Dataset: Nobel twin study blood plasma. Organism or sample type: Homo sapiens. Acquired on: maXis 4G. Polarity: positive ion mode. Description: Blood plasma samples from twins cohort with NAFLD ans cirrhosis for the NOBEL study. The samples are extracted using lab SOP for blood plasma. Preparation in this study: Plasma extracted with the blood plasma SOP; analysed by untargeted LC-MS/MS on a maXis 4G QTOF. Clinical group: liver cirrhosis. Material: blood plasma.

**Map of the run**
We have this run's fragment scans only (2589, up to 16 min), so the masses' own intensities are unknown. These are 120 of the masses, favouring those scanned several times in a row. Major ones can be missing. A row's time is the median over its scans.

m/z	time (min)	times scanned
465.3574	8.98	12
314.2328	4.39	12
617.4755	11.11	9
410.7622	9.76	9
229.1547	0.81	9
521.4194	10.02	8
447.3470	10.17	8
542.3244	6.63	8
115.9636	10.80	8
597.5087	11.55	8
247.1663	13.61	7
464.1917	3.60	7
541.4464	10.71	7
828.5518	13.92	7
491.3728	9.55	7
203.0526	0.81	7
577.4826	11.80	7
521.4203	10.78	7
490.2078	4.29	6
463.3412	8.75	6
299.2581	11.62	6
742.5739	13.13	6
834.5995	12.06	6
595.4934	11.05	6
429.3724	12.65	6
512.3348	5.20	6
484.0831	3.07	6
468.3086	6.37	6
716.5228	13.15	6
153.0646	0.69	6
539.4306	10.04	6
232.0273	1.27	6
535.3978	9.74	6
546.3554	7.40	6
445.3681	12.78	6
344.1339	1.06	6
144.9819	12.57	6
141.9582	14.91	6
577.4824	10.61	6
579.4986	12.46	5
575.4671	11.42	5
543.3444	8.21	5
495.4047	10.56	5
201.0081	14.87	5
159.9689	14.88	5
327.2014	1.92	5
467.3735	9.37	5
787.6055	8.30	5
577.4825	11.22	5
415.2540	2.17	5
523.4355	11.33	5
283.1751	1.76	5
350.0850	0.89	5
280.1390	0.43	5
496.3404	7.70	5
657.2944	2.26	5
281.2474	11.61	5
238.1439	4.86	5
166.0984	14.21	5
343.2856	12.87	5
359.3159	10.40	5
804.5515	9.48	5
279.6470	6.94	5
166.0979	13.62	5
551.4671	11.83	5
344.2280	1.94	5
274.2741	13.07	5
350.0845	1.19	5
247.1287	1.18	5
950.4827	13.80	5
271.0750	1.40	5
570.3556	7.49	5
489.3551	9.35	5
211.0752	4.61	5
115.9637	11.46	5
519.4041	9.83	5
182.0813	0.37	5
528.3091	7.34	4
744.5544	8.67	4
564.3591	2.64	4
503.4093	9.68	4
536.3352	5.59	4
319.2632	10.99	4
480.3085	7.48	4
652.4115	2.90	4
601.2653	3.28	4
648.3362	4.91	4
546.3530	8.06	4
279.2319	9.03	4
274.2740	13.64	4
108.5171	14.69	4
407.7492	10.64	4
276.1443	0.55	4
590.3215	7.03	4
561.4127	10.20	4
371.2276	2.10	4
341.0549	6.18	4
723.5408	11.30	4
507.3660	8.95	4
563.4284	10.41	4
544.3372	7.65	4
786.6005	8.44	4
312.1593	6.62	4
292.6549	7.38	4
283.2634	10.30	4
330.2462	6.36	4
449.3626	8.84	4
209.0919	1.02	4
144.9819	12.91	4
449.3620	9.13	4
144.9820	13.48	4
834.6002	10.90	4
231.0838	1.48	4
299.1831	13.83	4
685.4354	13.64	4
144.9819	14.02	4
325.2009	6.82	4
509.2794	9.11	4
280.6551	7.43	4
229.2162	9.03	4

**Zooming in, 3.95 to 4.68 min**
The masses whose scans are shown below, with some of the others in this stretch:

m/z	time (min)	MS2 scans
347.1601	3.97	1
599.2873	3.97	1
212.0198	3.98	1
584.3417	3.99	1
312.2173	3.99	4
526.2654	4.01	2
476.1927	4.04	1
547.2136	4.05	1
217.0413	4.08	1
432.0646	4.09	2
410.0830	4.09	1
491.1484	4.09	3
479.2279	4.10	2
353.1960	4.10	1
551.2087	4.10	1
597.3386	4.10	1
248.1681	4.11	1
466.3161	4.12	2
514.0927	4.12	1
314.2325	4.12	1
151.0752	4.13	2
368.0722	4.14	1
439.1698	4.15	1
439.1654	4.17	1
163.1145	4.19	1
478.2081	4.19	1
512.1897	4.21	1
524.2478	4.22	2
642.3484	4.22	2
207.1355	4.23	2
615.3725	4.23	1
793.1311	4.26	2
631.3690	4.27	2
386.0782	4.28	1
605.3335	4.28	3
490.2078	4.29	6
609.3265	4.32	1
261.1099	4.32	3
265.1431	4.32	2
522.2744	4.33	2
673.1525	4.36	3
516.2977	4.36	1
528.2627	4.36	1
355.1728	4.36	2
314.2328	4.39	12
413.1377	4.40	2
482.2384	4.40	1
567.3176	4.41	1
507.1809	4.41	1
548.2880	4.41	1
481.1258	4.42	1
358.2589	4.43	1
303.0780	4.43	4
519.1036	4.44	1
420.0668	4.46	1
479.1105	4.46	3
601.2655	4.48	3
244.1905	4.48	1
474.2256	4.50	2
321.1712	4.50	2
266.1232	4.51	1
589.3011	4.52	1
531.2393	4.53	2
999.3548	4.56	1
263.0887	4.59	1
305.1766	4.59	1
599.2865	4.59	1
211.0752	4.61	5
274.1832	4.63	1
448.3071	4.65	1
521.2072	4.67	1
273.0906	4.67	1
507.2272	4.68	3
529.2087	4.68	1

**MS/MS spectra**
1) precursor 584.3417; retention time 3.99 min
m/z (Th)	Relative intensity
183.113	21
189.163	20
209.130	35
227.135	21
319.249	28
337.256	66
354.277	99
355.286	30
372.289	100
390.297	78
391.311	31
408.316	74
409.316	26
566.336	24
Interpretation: Tentative composition C30H50NO10+. This spectrum alone may not be enough to confirm it.

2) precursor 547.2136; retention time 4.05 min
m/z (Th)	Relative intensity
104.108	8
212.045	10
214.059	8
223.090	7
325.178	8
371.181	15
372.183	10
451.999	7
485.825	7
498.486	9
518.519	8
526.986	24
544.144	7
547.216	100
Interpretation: Tentative composition C26H36NaO11+. This scan alone may not settle the call.

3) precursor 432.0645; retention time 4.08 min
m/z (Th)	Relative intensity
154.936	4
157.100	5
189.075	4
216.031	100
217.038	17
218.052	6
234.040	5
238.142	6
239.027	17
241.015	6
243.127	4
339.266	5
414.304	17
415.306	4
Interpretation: Unknown.

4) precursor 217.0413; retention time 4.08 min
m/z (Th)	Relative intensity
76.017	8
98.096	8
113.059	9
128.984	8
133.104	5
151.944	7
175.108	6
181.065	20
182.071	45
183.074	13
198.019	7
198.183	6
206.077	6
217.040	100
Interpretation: Tentative composition C13H10ClO+.

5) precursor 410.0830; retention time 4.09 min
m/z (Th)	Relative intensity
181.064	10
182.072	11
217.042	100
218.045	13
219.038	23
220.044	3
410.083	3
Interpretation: Tentative composition C19H21ClNO5S+.
Peak assignments:
181.064 C13H9O+
182.072 C10H13ClN+
217.042 C13H10ClO+
410.083 C19H21ClNO5S+ precursor

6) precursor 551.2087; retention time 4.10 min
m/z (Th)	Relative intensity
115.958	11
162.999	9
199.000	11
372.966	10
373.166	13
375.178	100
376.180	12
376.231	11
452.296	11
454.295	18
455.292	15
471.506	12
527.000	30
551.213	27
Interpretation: Tentative composition C25H36NaO12+. This scan alone may not settle the call.

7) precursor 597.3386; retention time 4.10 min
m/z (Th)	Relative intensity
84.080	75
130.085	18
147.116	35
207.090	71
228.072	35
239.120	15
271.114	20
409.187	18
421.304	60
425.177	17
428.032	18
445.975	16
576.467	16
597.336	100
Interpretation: By mass alone: 147.116 C11H15+, 84.080 C5H10N+. Possible markers: 84.080 (lysine or pipecolate immonium).

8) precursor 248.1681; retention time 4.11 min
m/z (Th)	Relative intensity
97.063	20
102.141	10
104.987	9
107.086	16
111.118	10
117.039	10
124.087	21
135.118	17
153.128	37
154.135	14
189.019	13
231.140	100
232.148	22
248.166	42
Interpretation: Tentative composition C12H26NO2S+. This scan alone may not settle the call.
Peak assignments:
107.086 C8H11+
231.140 C12H23O2S+ (loss of NH3)
248.166 C12H26NO2S+ precursor

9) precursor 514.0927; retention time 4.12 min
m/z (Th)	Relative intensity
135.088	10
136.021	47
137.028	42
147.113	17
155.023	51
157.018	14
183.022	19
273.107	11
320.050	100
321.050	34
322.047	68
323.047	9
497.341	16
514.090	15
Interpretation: Tentative composition C22H25ClNO9S+.
Peak assignments:
136.021 C7H6NS+
137.028 C7H7NS+•
320.050 C16H15ClNO2S+
322.047 C15H13ClNO5+
514.090 C22H25ClNO9S+ precursor
Chance of each structure for C22H24ClNO9S [M+H]+:
0.11 COC(=O)C(c1ccc(Cl)cc1)N1Cc2ccsc2C(OC2OC(C(=O)O)C(O)C(O)C2O)C1 (in silico)
0.89 something else

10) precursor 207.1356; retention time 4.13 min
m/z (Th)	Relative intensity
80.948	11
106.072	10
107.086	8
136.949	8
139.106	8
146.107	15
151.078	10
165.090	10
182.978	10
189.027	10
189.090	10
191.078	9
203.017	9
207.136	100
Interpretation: Tentative composition C11H20NaO2+. Another ion of the same compound would help confirm this.

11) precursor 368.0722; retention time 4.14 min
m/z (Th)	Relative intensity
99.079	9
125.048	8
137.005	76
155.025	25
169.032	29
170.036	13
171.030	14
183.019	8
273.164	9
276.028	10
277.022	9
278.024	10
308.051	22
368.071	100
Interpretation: Ranked ion formulas (unconfirmed): C15H15FN3O5S+ 0.72. The first would be C15H14FN3O5S as [M+H]+. Under C15H15FN3O5S+: peaks explained: 278.024 C8H9FN3O5S+, 155.025 C6H4FN2O2+, 137.005 C7H5OS+. Losses from the precursor: C2H4O2 to 308.051.

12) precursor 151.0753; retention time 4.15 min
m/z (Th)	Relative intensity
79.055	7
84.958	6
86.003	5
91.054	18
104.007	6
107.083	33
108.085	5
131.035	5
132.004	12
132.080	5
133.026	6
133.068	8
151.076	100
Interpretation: C9H11O2+; most likely C9H10O2 as [M+H]+. No structure assigned.

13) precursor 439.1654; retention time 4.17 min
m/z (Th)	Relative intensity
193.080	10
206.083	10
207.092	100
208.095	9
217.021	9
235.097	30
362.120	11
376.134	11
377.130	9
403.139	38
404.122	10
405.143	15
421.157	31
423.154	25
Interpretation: Tentative composition C22H24ClN6O2+. This scan alone may not settle the call.

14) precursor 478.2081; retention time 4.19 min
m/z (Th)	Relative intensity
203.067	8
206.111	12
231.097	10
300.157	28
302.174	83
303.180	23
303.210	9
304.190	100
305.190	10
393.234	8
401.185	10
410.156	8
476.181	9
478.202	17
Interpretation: Tentative composition C24H32NO9+. This scan alone may not settle the call.
Peak assignments:
302.174 C18H24NO3+
303.210 C23H27+
304.190 C18H26NO3+
305.190 C22H25O+
478.202 C24H32NO9+ precursor

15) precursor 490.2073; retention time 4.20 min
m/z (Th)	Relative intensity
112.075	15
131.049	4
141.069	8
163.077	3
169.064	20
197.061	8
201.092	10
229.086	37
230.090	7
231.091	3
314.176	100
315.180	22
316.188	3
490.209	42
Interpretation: C25H32NO9+; most likely C25H31NO9 as [M+H]+. No structure assigned.

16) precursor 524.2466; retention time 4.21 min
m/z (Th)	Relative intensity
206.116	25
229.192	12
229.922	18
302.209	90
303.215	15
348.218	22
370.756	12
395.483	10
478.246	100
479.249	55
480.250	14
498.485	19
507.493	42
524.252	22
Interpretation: Tentative composition C24H39NNaO10+.

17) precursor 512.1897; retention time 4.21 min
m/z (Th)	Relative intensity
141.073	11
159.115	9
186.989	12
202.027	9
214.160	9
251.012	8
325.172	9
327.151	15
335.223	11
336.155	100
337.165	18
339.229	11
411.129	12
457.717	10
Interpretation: Comes out with scan 15, and together they fit one molecule, C25H31NO9, as [M+H]+ there and [M+Na]+ here. That would make the ion C25H31NNaO9+.
Peak assignments:
336.155 C19H23NNaO3+
337.165 C19H24NNaO3+•
411.129 C22H21NO7+•

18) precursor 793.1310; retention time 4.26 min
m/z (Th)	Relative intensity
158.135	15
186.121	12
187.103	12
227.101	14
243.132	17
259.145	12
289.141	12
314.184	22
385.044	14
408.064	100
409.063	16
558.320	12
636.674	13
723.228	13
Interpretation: [2M+Na]+ of C16H14F3N3O3S, probably Cc1c(OCC(F)(F)F)ccnc1CS(=O)(=O)c1nc2ccccc2[nH]1. Likely class: Benzimidazoles. Another ion of the same compound would help confirm this.
Peak assignments:
187.103 C9H13F2N2+

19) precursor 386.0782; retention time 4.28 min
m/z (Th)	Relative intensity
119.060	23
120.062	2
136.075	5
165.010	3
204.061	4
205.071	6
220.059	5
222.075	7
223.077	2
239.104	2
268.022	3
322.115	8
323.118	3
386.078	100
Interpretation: Elutes with scan 18, and together they fit one molecule, C16H14F3N3O3S, as [2M+Na]+ there and [M+H]+ here. [M+H]+ of C16H14F3N3O3S, probably Cc1c(OCC(F)(F)F)ccnc1CS(=O)(=O)c1nc2ccccc2[nH]1.
Peak assignments:
119.060 C7H7N2+ (piece *c1nc2ccccc2[nH]1)
136.075 C8H10NO+
165.010 C4H3F2N2O3+
205.071 C9H10F3NO+•
239.104 C14H14F3+
322.115 C16H15F3N3O+ (loss of O2S)
386.078 C16H15F3N3O3S+ precursor
Chance of each structure for C16H14F3N3O3S [M+H]+:
0.83 Cc1c(OCC(F)(F)F)ccnc1CS(=O)(=O)c1nc2ccccc2[nH]1
0.06 Cc1c(OCC(F)(F)F)cc[n+]([O-])c1CS(=O)c1nc2ccccc2[nH]1
0.11 something else

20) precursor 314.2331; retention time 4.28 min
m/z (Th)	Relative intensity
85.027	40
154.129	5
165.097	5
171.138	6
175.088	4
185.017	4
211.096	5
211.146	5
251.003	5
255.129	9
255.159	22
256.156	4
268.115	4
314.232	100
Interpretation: Level 3: CAR 10:1 | C17H31NO4 | [M+H]+.
Peak assignments:
171.138 C10H19O2+
255.159 C14H23O4+ (loss of C3H9N)
314.232 C17H32NO4+ precursor

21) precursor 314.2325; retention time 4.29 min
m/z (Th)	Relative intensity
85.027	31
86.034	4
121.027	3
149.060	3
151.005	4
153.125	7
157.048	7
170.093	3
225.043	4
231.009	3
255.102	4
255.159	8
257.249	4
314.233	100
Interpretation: The ion is C17H32NO4+.
Peak assignments:
85.027 C4H5O2+
121.027 C7H5O2+
149.060 C9H9O2+
157.048 C7H9O4+
255.159 C14H23O4+ (loss of C3H9N)
314.233 C17H32NO4+ precursor

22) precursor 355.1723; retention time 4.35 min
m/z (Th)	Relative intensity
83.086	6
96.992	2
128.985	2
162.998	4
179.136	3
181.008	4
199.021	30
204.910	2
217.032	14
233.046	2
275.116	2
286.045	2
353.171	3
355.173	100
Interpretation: C16H28NaO7+; most likely C16H28O7 as [M+Na]+. No structure assigned.
Peak assignments:
83.086 C6H11+
96.992 C4HO3+
199.021 C6H8NaO6+
217.032 C6H10NaO7+
355.173 C16H28NaO7+ precursor
Chance of each structure for C16H28O7 [M+Na]+:
0.19 CC1CCC(C(C)C)C(OC2OC(C(=O)O)C(O)C(O)C2O)C1
0.81 something else

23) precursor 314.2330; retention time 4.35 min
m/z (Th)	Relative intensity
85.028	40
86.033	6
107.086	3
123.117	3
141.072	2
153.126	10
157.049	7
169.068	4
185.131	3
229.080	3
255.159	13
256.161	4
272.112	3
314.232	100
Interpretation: The ion is C17H32NO4+.
Peak assignments:
85.028 C4H5O2+
107.086 C8H11+
123.117 C9H15+
153.126 C10H17O+
157.049 C7H9O4+
185.131 C14H17+
255.159 C14H23O4+ (loss of C3H9N)
314.232 C17H32NO4+ precursor

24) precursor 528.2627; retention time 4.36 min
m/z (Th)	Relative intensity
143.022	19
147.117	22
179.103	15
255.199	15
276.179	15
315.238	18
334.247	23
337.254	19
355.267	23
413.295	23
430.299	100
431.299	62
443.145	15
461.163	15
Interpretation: The ion is C26H42NO8S+. This scan alone may not settle the call.

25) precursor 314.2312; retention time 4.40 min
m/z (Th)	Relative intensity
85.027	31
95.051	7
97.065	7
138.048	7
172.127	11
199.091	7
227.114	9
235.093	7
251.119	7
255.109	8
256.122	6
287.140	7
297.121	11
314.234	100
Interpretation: The ion is C17H32NO4+. This scan alone may not settle the call.

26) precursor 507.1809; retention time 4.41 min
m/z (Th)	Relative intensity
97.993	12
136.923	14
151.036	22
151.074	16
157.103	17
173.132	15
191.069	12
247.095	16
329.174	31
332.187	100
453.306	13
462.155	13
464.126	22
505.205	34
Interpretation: By mass alone: 173.132 C13H17+.

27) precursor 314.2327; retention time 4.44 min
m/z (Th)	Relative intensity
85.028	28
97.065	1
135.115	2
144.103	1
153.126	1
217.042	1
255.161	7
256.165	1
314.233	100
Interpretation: The ion is C17H32NO4+.
Peak assignments:
85.028 C4H5O2+
314.233 C17H32NO4+ precursor

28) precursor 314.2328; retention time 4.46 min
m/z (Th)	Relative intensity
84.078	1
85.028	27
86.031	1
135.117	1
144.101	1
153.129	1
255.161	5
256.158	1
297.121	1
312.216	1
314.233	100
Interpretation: The ion is C17H32NO4+. Likely class: Fatty Acyls.
Peak assignments:
85.028 C4H5O2+
135.117 C10H15+
144.101 C7H14NO2+
314.233 C17H32NO4+ precursor

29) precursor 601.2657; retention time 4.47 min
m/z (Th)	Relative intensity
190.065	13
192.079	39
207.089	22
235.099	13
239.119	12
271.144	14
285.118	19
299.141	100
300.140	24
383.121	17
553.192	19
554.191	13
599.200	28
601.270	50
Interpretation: C33H37N4O7+; most likely C33H36N4O7 as [M+H]+. No structure assigned.
Peak assignments:
190.065 C14H8N+
207.089 C11H13NO3+•
235.099 C16H13NO+•
271.144 C16H19N2O2+
285.118 C11H17N4O5+
299.141 C20H17N3+•
601.270 C33H37N4O7+ precursor
Chance of each structure for C33H36N4O7 [M+H]+:
0.07 C=CC1=C(C)C(=Cc2[nH]c(CC3=C(CCC(=O)O)C4(C)OC5(C=C4N3)NC(=O)C(C)=C5C=C)c(CCC(=O)O)c2C)NC1=O
0.05 C=CC1=C(C)C(=O)NC1=Cc1[nH]c(CC2=C(CCC(=O)O)C3(C)OC4(C=C3N2)NC(=O)C(C=C)=C4C)c(CCC(=O)O)c1C
0.04 C=CC1=C(C)C(=Cc2[nH]c(Cc3[nH]c(C=C4NC(=O)C(C)=C4C=C)c(C)c3CCC(=O)O)c(CCC(=O)O)c2C)N(O)C1=O
0.84 something else

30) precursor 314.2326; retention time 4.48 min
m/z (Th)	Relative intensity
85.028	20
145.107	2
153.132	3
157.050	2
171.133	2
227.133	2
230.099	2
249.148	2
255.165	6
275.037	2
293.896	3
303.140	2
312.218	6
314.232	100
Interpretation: The ion is C17H32NO4+.

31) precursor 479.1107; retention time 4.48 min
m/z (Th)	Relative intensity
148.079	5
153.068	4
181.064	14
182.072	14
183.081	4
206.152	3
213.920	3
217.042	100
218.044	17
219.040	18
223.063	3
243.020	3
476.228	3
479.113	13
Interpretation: Unknown.

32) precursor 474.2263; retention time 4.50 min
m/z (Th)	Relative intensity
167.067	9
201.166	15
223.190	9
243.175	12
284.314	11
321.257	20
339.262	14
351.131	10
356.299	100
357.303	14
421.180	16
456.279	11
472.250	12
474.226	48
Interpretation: Not annotated.

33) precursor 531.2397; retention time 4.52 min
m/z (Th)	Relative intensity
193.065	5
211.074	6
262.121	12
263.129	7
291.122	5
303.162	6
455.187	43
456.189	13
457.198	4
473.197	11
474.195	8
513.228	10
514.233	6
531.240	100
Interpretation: Formula only (level 4): C23H28F2N10O3, [M+H]+.
Peak assignments:
291.122 C10H12FN10+
457.198 C23H22FN10+
473.197 C22H25F2N7O3+•
513.228 C23H27F2N10O2+ (loss of H2O)
514.233 C23H28F2N10O2+•
531.240 C23H29F2N10O3+ precursor

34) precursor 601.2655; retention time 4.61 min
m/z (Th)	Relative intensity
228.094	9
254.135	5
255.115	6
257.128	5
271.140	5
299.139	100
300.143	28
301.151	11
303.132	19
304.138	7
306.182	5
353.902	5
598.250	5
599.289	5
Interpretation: Tentative composition C33H37N4O7+.
Peak assignments:
254.135 C8H20N3O6+
257.128 C15H17N2O2+
271.140 C11H19N4O4+
299.139 C17H19N2O3+

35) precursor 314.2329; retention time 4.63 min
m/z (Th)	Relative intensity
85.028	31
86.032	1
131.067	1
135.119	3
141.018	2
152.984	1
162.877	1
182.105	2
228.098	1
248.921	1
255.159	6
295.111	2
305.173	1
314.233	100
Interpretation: The ion is C17H32NO4+.
Peak assignments:
85.028 C4H5O2+
141.018 C6H5O4+
255.159 C14H23O4+ (loss of C3H9N)
314.233 C17H32NO4+ precursor

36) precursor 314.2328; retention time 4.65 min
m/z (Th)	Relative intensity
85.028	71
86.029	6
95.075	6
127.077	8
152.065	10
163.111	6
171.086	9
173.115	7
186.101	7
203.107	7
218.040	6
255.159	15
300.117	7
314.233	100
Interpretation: The ion is C17H32NO4+.
Peak assignments:
85.028 C4H5O2+
163.111 C11H15O+
255.159 C14H23O4+ (loss of C3H9N)
314.233 C17H32NO4+ precursor

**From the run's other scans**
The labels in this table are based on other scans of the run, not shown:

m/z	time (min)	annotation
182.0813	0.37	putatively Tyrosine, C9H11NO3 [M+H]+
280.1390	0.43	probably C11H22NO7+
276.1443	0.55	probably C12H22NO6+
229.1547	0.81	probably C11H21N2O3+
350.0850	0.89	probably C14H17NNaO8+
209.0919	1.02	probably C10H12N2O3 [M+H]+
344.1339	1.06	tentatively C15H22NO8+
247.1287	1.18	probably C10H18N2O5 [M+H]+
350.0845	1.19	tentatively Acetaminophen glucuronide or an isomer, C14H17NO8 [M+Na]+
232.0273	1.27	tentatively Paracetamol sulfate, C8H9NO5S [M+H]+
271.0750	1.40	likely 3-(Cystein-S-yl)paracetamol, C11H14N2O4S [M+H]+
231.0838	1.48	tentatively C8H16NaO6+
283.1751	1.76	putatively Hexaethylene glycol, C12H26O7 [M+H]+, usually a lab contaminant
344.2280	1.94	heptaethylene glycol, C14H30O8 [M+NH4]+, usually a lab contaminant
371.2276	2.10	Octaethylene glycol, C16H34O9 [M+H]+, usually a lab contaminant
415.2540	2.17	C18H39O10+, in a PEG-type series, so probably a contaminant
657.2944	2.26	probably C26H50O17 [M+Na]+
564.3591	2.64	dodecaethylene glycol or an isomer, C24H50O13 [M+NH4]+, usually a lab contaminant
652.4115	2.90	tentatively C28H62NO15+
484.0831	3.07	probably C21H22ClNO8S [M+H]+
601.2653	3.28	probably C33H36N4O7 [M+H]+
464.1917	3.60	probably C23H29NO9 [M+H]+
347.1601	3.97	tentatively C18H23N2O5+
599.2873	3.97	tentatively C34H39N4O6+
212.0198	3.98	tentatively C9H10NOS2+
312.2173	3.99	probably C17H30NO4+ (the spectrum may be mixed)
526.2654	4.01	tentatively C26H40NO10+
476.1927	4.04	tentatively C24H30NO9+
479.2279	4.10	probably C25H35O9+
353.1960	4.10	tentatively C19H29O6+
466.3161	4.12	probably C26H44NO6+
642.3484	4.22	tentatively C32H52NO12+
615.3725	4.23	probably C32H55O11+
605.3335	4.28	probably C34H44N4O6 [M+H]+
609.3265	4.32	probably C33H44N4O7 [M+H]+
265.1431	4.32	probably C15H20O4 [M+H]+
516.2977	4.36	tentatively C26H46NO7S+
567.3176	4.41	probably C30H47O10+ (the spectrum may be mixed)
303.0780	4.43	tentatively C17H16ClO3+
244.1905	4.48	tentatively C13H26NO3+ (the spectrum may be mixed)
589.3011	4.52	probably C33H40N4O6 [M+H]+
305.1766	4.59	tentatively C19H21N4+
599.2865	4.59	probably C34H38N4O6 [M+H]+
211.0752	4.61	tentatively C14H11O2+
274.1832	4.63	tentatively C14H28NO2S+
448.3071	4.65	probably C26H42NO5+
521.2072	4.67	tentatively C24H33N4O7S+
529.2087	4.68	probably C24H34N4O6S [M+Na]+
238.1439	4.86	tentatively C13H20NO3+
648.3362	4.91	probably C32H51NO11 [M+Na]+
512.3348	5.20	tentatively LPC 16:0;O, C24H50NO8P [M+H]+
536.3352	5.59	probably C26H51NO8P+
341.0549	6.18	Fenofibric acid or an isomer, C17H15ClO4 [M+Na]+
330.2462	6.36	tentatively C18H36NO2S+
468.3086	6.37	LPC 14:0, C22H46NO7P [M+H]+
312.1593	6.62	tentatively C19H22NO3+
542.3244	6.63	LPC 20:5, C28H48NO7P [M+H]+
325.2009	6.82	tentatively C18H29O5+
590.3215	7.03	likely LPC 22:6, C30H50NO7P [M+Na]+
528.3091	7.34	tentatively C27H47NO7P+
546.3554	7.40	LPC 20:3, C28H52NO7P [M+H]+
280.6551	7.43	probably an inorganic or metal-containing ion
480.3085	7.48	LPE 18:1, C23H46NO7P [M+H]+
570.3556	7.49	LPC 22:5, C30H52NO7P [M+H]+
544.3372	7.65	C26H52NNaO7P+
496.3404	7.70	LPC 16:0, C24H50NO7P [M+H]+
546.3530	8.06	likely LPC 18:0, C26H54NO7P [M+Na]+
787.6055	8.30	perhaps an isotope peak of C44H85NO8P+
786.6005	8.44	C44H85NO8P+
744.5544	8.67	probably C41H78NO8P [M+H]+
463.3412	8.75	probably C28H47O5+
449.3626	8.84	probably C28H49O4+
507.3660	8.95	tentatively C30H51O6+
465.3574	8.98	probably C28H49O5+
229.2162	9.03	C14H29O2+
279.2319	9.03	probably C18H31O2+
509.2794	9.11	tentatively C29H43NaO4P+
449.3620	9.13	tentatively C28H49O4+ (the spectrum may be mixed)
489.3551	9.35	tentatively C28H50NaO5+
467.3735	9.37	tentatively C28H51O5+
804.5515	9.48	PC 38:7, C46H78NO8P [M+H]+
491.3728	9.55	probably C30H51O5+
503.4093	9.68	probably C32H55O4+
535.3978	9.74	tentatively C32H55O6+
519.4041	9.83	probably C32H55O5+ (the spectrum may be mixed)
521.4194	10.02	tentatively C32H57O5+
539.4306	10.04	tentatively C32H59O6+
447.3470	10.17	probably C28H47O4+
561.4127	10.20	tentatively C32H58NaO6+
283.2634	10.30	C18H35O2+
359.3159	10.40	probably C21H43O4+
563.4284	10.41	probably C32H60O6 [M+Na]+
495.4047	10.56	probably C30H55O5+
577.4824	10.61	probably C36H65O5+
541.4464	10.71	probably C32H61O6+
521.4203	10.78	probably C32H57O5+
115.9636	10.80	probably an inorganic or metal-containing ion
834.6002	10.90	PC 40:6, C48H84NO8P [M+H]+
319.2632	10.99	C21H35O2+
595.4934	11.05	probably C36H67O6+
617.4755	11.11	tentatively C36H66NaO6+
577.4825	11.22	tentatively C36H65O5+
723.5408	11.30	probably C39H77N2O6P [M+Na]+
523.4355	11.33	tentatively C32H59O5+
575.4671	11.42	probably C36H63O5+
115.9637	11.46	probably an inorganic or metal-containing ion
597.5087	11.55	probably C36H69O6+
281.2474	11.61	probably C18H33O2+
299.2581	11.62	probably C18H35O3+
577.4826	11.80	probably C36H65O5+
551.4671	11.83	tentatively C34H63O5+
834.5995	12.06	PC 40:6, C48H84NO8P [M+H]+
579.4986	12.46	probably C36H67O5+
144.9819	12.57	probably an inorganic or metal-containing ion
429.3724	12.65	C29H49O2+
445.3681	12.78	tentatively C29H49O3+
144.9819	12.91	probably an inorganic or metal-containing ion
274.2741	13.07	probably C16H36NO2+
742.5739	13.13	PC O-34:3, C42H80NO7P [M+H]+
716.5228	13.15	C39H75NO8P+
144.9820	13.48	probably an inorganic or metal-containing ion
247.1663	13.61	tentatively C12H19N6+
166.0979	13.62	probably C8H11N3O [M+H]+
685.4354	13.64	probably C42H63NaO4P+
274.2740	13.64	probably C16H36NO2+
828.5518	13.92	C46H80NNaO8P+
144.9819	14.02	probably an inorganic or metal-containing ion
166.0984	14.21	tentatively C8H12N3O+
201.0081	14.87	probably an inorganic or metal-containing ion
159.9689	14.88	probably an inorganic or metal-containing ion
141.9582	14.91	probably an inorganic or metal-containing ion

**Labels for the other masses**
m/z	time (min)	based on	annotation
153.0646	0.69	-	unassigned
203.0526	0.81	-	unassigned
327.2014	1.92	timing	probably [M+H]+ of the molecule that gives 344.2280 (heptaethylene glycol), usually a lab contaminant
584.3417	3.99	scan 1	tentatively C30H50NO10+
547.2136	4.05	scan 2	tentatively C26H36NaO11+
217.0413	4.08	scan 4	tentatively C13H10ClO+
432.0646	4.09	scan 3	unassigned
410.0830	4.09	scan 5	tentatively C19H21ClNO5S+
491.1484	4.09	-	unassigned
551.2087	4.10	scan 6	tentatively C25H36NaO12+
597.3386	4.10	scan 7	unassigned
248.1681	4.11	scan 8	tentatively C12H26NO2S+
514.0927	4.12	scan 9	tentatively C22H25ClNO9S+
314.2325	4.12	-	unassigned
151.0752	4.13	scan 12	probably C9H10O2 [M+H]+
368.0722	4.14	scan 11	unassigned
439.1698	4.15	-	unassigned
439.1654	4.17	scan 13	tentatively C22H24ClN6O2+
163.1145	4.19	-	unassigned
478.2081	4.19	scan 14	tentatively C24H32NO9+
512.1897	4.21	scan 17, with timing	probably [M+Na]+ of the molecule that gives 490.2078 (C25H31NO9)
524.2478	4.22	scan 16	tentatively C24H39NNaO10+
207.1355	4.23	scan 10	tentatively C11H20NaO2+
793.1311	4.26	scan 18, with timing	probably [2M+Na]+ of the molecule that gives 386.0782 (C16H14F3N3O3S)
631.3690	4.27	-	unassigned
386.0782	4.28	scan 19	likely Cc1c(OCC(F)(F)F)ccnc1CS(=O)(=O)c1nc2ccccc2[nH]1, C16H14F3N3O3S [M+H]+
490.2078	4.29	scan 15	probably C25H31NO9 [M+H]+
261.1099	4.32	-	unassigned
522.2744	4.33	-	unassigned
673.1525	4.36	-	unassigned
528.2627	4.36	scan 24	probably C26H42NO8S+
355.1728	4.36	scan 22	probably C16H28O7 [M+Na]+
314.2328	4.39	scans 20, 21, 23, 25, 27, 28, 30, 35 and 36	CAR 10:1, C17H31NO4 [M+H]+
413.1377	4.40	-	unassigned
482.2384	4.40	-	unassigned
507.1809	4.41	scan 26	unassigned
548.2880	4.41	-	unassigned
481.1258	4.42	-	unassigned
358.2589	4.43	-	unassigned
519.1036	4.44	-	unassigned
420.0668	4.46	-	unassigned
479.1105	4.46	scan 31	unassigned
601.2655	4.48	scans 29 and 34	probably C33H36N4O7 [M+H]+
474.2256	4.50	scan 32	unassigned
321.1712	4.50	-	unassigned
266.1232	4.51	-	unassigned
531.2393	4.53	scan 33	probably C23H28F2N10O3 [M+H]+
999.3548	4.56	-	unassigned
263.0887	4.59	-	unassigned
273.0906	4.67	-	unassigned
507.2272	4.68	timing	probably [M+H]+ of the molecule that gives 529.2087 (C24H34N4O6S)
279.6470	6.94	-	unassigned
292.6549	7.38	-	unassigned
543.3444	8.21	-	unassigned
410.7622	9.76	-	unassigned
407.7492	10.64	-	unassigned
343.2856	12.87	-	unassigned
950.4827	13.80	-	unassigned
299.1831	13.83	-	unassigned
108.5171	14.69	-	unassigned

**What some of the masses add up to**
- At 1.94 min, 2 masses probably come from one molecule, heptaethylene glycol (C14H30O8), usually a lab contaminant: 344.2280 [M+NH4]+ and 327.2014 [M+H]+.
- At 4.28 min, 2 masses probably come from one molecule, likely Cc1c(OCC(F)(F)F)ccnc1CS(=O)(=O)c1nc2ccccc2[nH]1 (C16H14F3N3O3S): 386.0782 [M+H]+ and 793.1311 [2M+Na]+.
- At 4.29 min, 2 masses probably come from one molecule, C25H31NO9: 490.2078 [M+H]+ and 512.1897 [M+Na]+.
- At 4.68 min, 2 masses probably come from one molecule, C24H34N4O6S: 529.2087 [M+Na]+ and 507.2272 [M+H]+.